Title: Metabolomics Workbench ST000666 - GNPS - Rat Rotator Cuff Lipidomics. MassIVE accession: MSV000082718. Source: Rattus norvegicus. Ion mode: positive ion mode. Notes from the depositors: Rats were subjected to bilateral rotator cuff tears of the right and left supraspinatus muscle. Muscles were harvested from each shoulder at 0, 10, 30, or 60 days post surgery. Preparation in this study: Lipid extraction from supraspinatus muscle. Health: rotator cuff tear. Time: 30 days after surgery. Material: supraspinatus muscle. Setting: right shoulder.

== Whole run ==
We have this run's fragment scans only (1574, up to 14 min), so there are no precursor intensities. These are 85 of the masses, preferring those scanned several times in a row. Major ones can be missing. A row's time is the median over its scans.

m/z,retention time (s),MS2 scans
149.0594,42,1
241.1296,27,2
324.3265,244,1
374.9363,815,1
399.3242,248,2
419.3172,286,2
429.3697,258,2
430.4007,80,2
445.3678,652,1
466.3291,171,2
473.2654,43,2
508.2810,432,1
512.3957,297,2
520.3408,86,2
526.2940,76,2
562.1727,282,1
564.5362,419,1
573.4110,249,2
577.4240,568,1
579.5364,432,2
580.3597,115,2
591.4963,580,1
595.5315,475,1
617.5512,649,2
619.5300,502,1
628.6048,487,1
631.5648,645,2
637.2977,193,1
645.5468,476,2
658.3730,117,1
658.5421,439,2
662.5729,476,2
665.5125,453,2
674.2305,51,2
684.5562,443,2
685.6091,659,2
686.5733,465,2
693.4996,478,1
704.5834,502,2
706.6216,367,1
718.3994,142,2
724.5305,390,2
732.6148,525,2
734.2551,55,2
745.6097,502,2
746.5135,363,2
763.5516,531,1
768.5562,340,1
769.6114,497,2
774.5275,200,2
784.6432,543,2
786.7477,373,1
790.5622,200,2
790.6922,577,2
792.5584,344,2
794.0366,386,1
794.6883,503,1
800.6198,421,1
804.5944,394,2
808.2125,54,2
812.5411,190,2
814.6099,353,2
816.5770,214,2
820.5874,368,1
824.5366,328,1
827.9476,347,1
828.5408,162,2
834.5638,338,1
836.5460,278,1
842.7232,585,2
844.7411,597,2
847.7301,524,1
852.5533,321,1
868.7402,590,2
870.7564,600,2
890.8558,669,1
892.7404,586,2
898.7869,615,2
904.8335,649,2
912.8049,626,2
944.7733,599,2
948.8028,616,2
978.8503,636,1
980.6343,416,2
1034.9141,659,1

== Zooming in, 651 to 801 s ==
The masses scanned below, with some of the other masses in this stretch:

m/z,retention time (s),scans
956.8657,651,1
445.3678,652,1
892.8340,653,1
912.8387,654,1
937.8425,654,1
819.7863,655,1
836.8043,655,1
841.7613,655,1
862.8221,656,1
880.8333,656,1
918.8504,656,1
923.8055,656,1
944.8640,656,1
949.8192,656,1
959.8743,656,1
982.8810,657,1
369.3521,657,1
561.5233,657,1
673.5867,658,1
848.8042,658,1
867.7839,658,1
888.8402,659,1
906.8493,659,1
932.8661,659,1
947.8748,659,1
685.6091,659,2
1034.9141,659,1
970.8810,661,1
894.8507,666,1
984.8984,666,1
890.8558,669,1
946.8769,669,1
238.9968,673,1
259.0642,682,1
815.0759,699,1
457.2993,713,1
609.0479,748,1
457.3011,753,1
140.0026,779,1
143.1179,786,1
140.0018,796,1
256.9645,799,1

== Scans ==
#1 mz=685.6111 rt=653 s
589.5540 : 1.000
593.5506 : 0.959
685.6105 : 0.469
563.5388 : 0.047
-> Formula candidates: C40H81N2O6+, score 0.43; C45H81O4+, score 0.14.

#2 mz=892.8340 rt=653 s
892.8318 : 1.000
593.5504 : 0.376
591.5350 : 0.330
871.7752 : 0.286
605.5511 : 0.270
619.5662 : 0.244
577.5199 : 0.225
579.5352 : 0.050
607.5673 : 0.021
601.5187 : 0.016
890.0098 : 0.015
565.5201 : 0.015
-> [M+NH4]+ of TG 53:1, C56H106O6 (rule-based lipid annotation). Only the total of carbons and double bonds is known.
Peaks: m/z 565.5201 C36H69O4+; m/z 577.5199 C37H69O4+; m/z 579.5352 C37H71O4+; m/z 591.5350 C38H71O4+; m/z 593.5504 C38H73O4+; m/z 605.5511 C39H73O4+; m/z 607.5673 C39H75O4+; m/z 619.5662 C40H75O4+; m/z 892.8318 C56H110NO6+ precursor

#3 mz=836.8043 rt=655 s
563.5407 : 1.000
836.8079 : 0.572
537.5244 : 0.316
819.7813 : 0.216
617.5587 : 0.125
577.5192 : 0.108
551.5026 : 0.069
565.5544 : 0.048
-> Best ion formula, uncertain: C53H106NO5+.
Peaks: m/z 537.5244 C35H69O3+; m/z 551.5026 C35H67O4+; m/z 563.5407 C37H71O3+; m/z 565.5544 C37H73O3+; m/z 819.7813 C53H103O5+ (loss of NH3); m/z 836.8079 C53H106NO5+ precursor

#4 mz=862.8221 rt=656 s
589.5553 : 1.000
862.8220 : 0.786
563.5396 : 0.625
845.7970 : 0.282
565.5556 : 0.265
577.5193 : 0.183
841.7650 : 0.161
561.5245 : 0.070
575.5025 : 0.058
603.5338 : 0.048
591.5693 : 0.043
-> Level 3: C55H104O5 | [M+NH4]+ | TG O-52:2 or isomer.
Peaks: m/z 561.5245 C37H69O3+; m/z 565.5556 C37H73O3+; m/z 589.5553 C39H73O3+; m/z 591.5693 C39H75O3+; m/z 845.7970 C55H105O5+ (loss of NH3); m/z 862.8220 C55H108NO5+ precursor

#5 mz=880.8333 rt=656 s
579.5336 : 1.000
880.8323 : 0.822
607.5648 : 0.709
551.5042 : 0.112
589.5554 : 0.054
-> Lipid: TG 52:0 (C55H106O6, [M+NH4]+). Only the total of carbons and double bonds is known.
Peaks: m/z 551.5042 C35H67O4+; m/z 579.5336 C37H71O4+; m/z 607.5648 C39H75O4+; m/z 880.8323 C55H110NO6+ precursor

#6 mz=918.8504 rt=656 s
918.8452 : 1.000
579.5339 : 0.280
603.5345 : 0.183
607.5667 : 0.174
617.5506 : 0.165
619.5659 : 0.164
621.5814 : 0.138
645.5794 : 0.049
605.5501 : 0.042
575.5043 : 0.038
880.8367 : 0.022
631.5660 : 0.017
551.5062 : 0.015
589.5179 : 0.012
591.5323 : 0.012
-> [M+NH4]+ of TG 55:2, C58H108O6 (rule-based lipid annotation). Only the total of carbons and double bonds is known.
Peaks: m/z 551.5062 C35H67O4+; m/z 575.5043 C37H67O4+; m/z 579.5339 C37H71O4+; m/z 589.5179 C38H69O4+; m/z 591.5323 C38H71O4+; m/z 603.5345 C39H71O4+; m/z 605.5501 C39H73O4+; m/z 607.5667 C39H75O4+; m/z 617.5506 C40H73O4+; m/z 619.5659 C40H75O4+; m/z 621.5814 C40H77O4+; m/z 631.5660 C41H75O4+; m/z 645.5794 C42H77O4+; m/z 880.8367 C55H110NO6+ (loss of C3H2); m/z 918.8452 C58H112NO6+ precursor

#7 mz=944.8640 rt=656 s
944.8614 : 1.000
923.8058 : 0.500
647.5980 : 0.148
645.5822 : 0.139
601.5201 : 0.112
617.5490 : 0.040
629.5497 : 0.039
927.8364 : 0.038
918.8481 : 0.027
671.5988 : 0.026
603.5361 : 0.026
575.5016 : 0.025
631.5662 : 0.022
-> [M+NH4]+ of TG 57:3, C60H110O6 (rule-based lipid annotation).
Peaks: m/z 575.5016 C37H67O4+; m/z 601.5201 C39H69O4+; m/z 603.5361 C39H71O4+; m/z 617.5490 C40H73O4+; m/z 629.5497 C41H73O4+; m/z 631.5662 C41H75O4+; m/z 645.5822 C42H77O4+; m/z 647.5980 C42H79O4+; m/z 671.5988 C44H79O4+; m/z 918.8481 C58H112NO6+ (loss of C2H2); m/z 927.8364 C60H111O6+ (loss of NH3); m/z 944.8614 C60H114NO6+ precursor

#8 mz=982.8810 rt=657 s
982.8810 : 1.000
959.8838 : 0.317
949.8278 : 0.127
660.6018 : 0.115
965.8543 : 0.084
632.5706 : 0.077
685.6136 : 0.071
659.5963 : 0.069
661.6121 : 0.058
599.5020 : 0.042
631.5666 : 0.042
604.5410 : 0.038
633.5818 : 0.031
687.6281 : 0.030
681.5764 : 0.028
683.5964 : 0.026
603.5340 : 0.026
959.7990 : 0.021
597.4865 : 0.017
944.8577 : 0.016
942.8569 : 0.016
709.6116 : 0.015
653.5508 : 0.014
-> Level 3: TG 60:5 | C63H112O6 | [M+NH4]+.
Peaks: m/z 597.4865 C39H65O4+; m/z 599.5020 C39H67O4+; m/z 603.5340 C39H71O4+; m/z 604.5410 C39H72O4+•; m/z 631.5666 C41H75O4+; m/z 633.5818 C41H77O4+; m/z 653.5508 C43H73O4+; m/z 659.5963 C43H79O4+; m/z 661.6121 C43H81O4+; m/z 683.5964 C45H79O4+; m/z 685.6136 C45H81O4+; m/z 687.6281 C45H83O4+; m/z 709.6116 C47H81O4+; m/z 965.8543 C63H113O6+ (loss of NH3); m/z 982.8810 C63H116NO6+ precursor

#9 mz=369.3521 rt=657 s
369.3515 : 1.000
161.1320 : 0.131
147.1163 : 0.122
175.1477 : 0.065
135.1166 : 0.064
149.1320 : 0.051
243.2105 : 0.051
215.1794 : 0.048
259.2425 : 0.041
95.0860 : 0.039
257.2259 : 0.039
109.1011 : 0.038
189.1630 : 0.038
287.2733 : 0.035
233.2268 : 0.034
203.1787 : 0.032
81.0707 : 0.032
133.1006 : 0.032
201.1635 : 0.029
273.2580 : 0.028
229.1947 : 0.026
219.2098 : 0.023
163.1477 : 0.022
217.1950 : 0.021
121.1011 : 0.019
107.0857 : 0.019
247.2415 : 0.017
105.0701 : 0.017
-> Composition C27H45+; not identified further.
Peaks: m/z 81.0707 C6H9+; m/z 95.0860 C7H11+; m/z 105.0701 C8H9+; m/z 107.0857 C8H11+; m/z 109.1011 C8H13+; m/z 121.1011 C9H13+; m/z 133.1006 C10H13+; m/z 135.1166 C10H15+; m/z 147.1163 C11H15+; m/z 149.1320 C11H17+; m/z 161.1320 C12H17+; m/z 163.1477 C12H19+; m/z 175.1477 C13H19+; m/z 201.1635 C15H21+; m/z 203.1787 C15H23+; m/z 215.1794 C16H23+; m/z 217.1950 C16H25+; m/z 229.1947 C17H25+; m/z 233.2268 C17H29+; m/z 243.2105 C18H27+; m/z 247.2415 C18H31+; m/z 257.2259 C19H29+; m/z 259.2425 C19H31+; m/z 273.2580 C20H33+ (loss of C7H12); m/z 287.2733 C21H35+ (loss of C6H10); m/z 369.3515 C27H45+ precursor

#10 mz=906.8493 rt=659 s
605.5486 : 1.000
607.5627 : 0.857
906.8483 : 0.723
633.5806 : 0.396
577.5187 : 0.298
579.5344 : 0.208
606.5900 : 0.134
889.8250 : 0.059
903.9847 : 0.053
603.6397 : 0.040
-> triacylglycerol; TG 54:1; C57H108O6; [M+NH4]+.
Peaks: m/z 577.5187 C37H69O4+; m/z 579.5344 C37H71O4+; m/z 605.5486 C39H73O4+; m/z 633.5806 C41H77O4+; m/z 889.8250 C57H109O6+ (loss of NH3); m/z 906.8483 C57H112NO6+ precursor

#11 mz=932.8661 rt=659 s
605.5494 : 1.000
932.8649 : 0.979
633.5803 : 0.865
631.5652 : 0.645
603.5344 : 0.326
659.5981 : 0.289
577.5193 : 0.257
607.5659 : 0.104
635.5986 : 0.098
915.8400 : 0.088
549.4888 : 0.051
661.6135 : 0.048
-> Level 3: TG 56:2 | C59H110O6 | [M+NH4]+.
Peaks: m/z 549.4888 C35H65O4+; m/z 577.5193 C37H69O4+; m/z 603.5344 C39H71O4+; m/z 605.5494 C39H73O4+; m/z 607.5659 C39H75O4+; m/z 631.5652 C41H75O4+; m/z 633.5803 C41H77O4+; m/z 635.5986 C41H79O4+; m/z 659.5981 C43H79O4+; m/z 661.6135 C43H81O4+; m/z 915.8400 C59H111O6+ (loss of NH3); m/z 932.8649 C59H114NO6+ precursor

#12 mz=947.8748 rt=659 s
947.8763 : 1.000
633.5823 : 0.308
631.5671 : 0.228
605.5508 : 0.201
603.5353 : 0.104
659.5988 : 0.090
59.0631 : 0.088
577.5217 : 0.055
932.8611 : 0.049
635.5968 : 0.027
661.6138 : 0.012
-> Composition C59H115N2O6+; not identified further. This ion alone may not settle the call.
Peaks: m/z 577.5217 C37H69O4+; m/z 603.5353 C39H71O4+; m/z 631.5671 C41H75O4+; m/z 635.5968 C41H79O4+; m/z 659.5988 C43H79O4+; m/z 947.8763 C59H115N2O6+ precursor

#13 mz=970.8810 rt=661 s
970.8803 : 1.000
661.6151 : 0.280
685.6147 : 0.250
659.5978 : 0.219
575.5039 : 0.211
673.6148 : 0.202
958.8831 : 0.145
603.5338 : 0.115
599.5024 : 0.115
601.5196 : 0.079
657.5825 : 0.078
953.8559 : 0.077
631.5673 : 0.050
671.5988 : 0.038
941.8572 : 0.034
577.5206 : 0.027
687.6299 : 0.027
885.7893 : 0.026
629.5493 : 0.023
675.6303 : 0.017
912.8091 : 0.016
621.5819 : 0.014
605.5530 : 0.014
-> Composition C62H116NO6+; not identified further. Class: Glycerolipids.
Peaks: m/z 575.5039 C37H67O4+; m/z 577.5206 C37H69O4+; m/z 599.5024 C39H67O4+; m/z 601.5196 C39H69O4+; m/z 603.5338 C39H71O4+; m/z 605.5530 C39H73O4+; m/z 621.5819 C40H77O4+; m/z 629.5493 C41H73O4+; m/z 631.5673 C41H75O4+; m/z 657.5825 C43H77O4+; m/z 659.5978 C43H79O4+; m/z 661.6151 C43H81O4+; m/z 671.5988 C44H79O4+; m/z 673.6148 C44H81O4+; m/z 675.6303 C44H83O4+; m/z 685.6147 C45H81O4+; m/z 687.6299 C45H83O4+; m/z 885.7893 C57H105O6+ (loss of C5H11N); m/z 941.8572 C61H113O6+ (loss of CH3N); m/z 953.8559 C62H113O6+ (loss of NH3); m/z 970.8803 C62H116NO6+ precursor

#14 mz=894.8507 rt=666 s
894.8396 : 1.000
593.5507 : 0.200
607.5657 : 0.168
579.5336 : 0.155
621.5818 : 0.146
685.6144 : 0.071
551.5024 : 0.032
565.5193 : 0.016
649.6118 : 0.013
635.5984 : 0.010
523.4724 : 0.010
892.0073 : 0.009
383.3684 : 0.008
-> Lipid: TG 53:0 (C56H108O6, [M+NH4]+).
Peaks: m/z 383.3684 C28H47+; m/z 523.4724 C33H63O4+; m/z 551.5024 C35H67O4+; m/z 565.5193 C36H69O4+; m/z 579.5336 C37H71O4+; m/z 593.5507 C38H73O4+; m/z 607.5657 C39H75O4+; m/z 621.5818 C40H77O4+; m/z 635.5984 C41H79O4+; m/z 649.6118 C42H81O4+; m/z 894.8396 C56H112NO6+ precursor

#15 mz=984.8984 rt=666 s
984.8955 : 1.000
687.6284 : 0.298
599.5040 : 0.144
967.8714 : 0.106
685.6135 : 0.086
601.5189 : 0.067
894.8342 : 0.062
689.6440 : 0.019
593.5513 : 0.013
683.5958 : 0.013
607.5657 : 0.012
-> [M+NH4]+ of TG 60:4, C63H114O6 (rule-based lipid annotation).
Peaks: m/z 593.5513 C38H73O4+; m/z 599.5040 C39H67O4+; m/z 601.5189 C39H69O4+; m/z 607.5657 C39H75O4+; m/z 683.5958 C45H79O4+; m/z 685.6135 C45H81O4+; m/z 687.6284 C45H83O4+; m/z 689.6440 C45H85O4+; m/z 967.8714 C63H115O6+ (loss of NH3); m/z 984.8955 C63H118NO6+ precursor

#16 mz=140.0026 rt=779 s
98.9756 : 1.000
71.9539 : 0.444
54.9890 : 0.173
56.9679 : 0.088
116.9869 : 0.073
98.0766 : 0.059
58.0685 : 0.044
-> Likely inorganic or metal-containing ion.

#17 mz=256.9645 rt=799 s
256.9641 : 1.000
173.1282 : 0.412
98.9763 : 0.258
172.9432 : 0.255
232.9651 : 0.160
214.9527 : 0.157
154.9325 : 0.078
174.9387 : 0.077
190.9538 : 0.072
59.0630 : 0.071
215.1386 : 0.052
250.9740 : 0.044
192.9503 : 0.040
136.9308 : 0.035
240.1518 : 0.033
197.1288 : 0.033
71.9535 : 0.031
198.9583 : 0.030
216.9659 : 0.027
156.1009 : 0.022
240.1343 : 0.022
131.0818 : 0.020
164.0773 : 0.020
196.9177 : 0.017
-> Likely inorganic or metal-containing ion.

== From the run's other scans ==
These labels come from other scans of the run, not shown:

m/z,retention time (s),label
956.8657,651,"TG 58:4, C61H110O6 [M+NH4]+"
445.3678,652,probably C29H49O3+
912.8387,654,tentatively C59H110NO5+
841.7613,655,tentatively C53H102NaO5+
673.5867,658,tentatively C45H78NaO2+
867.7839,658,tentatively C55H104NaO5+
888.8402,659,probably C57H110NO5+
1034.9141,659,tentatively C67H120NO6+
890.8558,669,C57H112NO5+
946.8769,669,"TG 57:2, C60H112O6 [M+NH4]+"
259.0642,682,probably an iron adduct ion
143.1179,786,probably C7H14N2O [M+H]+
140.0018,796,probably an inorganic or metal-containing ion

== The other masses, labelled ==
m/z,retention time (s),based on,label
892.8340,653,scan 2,"TG 53:1, C56H106O6 [M+NH4]+"
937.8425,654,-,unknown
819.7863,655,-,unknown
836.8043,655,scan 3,tentatively C53H106NO5+
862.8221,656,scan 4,"tentatively TG O-52:2 or an isomer, C55H104O5 [M+NH4]+"
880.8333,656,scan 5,"TG 52:0, C55H106O6 [M+NH4]+"
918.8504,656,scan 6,"TG 55:2, C58H108O6 [M+NH4]+"
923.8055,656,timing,probably [M+Na]+ of the molecule that gives 918.8504 (TG 55:2)
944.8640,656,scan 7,"TG 57:3, C60H110O6 [M+NH4]+"
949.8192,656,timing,probably [M+Na]+ of the molecule that gives 944.8640 (TG 57:3)
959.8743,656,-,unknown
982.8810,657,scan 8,"TG 60:5, C63H112O6 [M+NH4]+"
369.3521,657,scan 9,C27H45+
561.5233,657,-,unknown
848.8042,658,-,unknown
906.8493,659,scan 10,"TG 54:1, C57H108O6 [M+NH4]+"
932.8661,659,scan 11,"TG 56:2, C59H110O6 [M+NH4]+"
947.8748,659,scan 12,probably C59H115N2O6+
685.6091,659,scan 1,unknown
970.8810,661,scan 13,C62H116NO6+
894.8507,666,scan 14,"TG 53:0, C56H108O6 [M+NH4]+"
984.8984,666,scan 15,"TG 60:4, C63H114O6 [M+NH4]+"
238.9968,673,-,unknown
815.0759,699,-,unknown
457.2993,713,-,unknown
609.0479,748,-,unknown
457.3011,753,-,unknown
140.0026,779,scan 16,probably an inorganic or metal-containing ion
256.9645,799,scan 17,probably an inorganic or metal-containing ion

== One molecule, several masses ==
- At 656 s, 2 masses probably come from one molecule, TG 55:2 (C58H108O6): 918.8504 [M+NH4]+ and 923.8055 [M+Na]+.
- At 656 s, 2 masses probably come from one molecule, TG 57:3 (C60H110O6): 944.8640 [M+NH4]+ and 949.8192 [M+Na]+.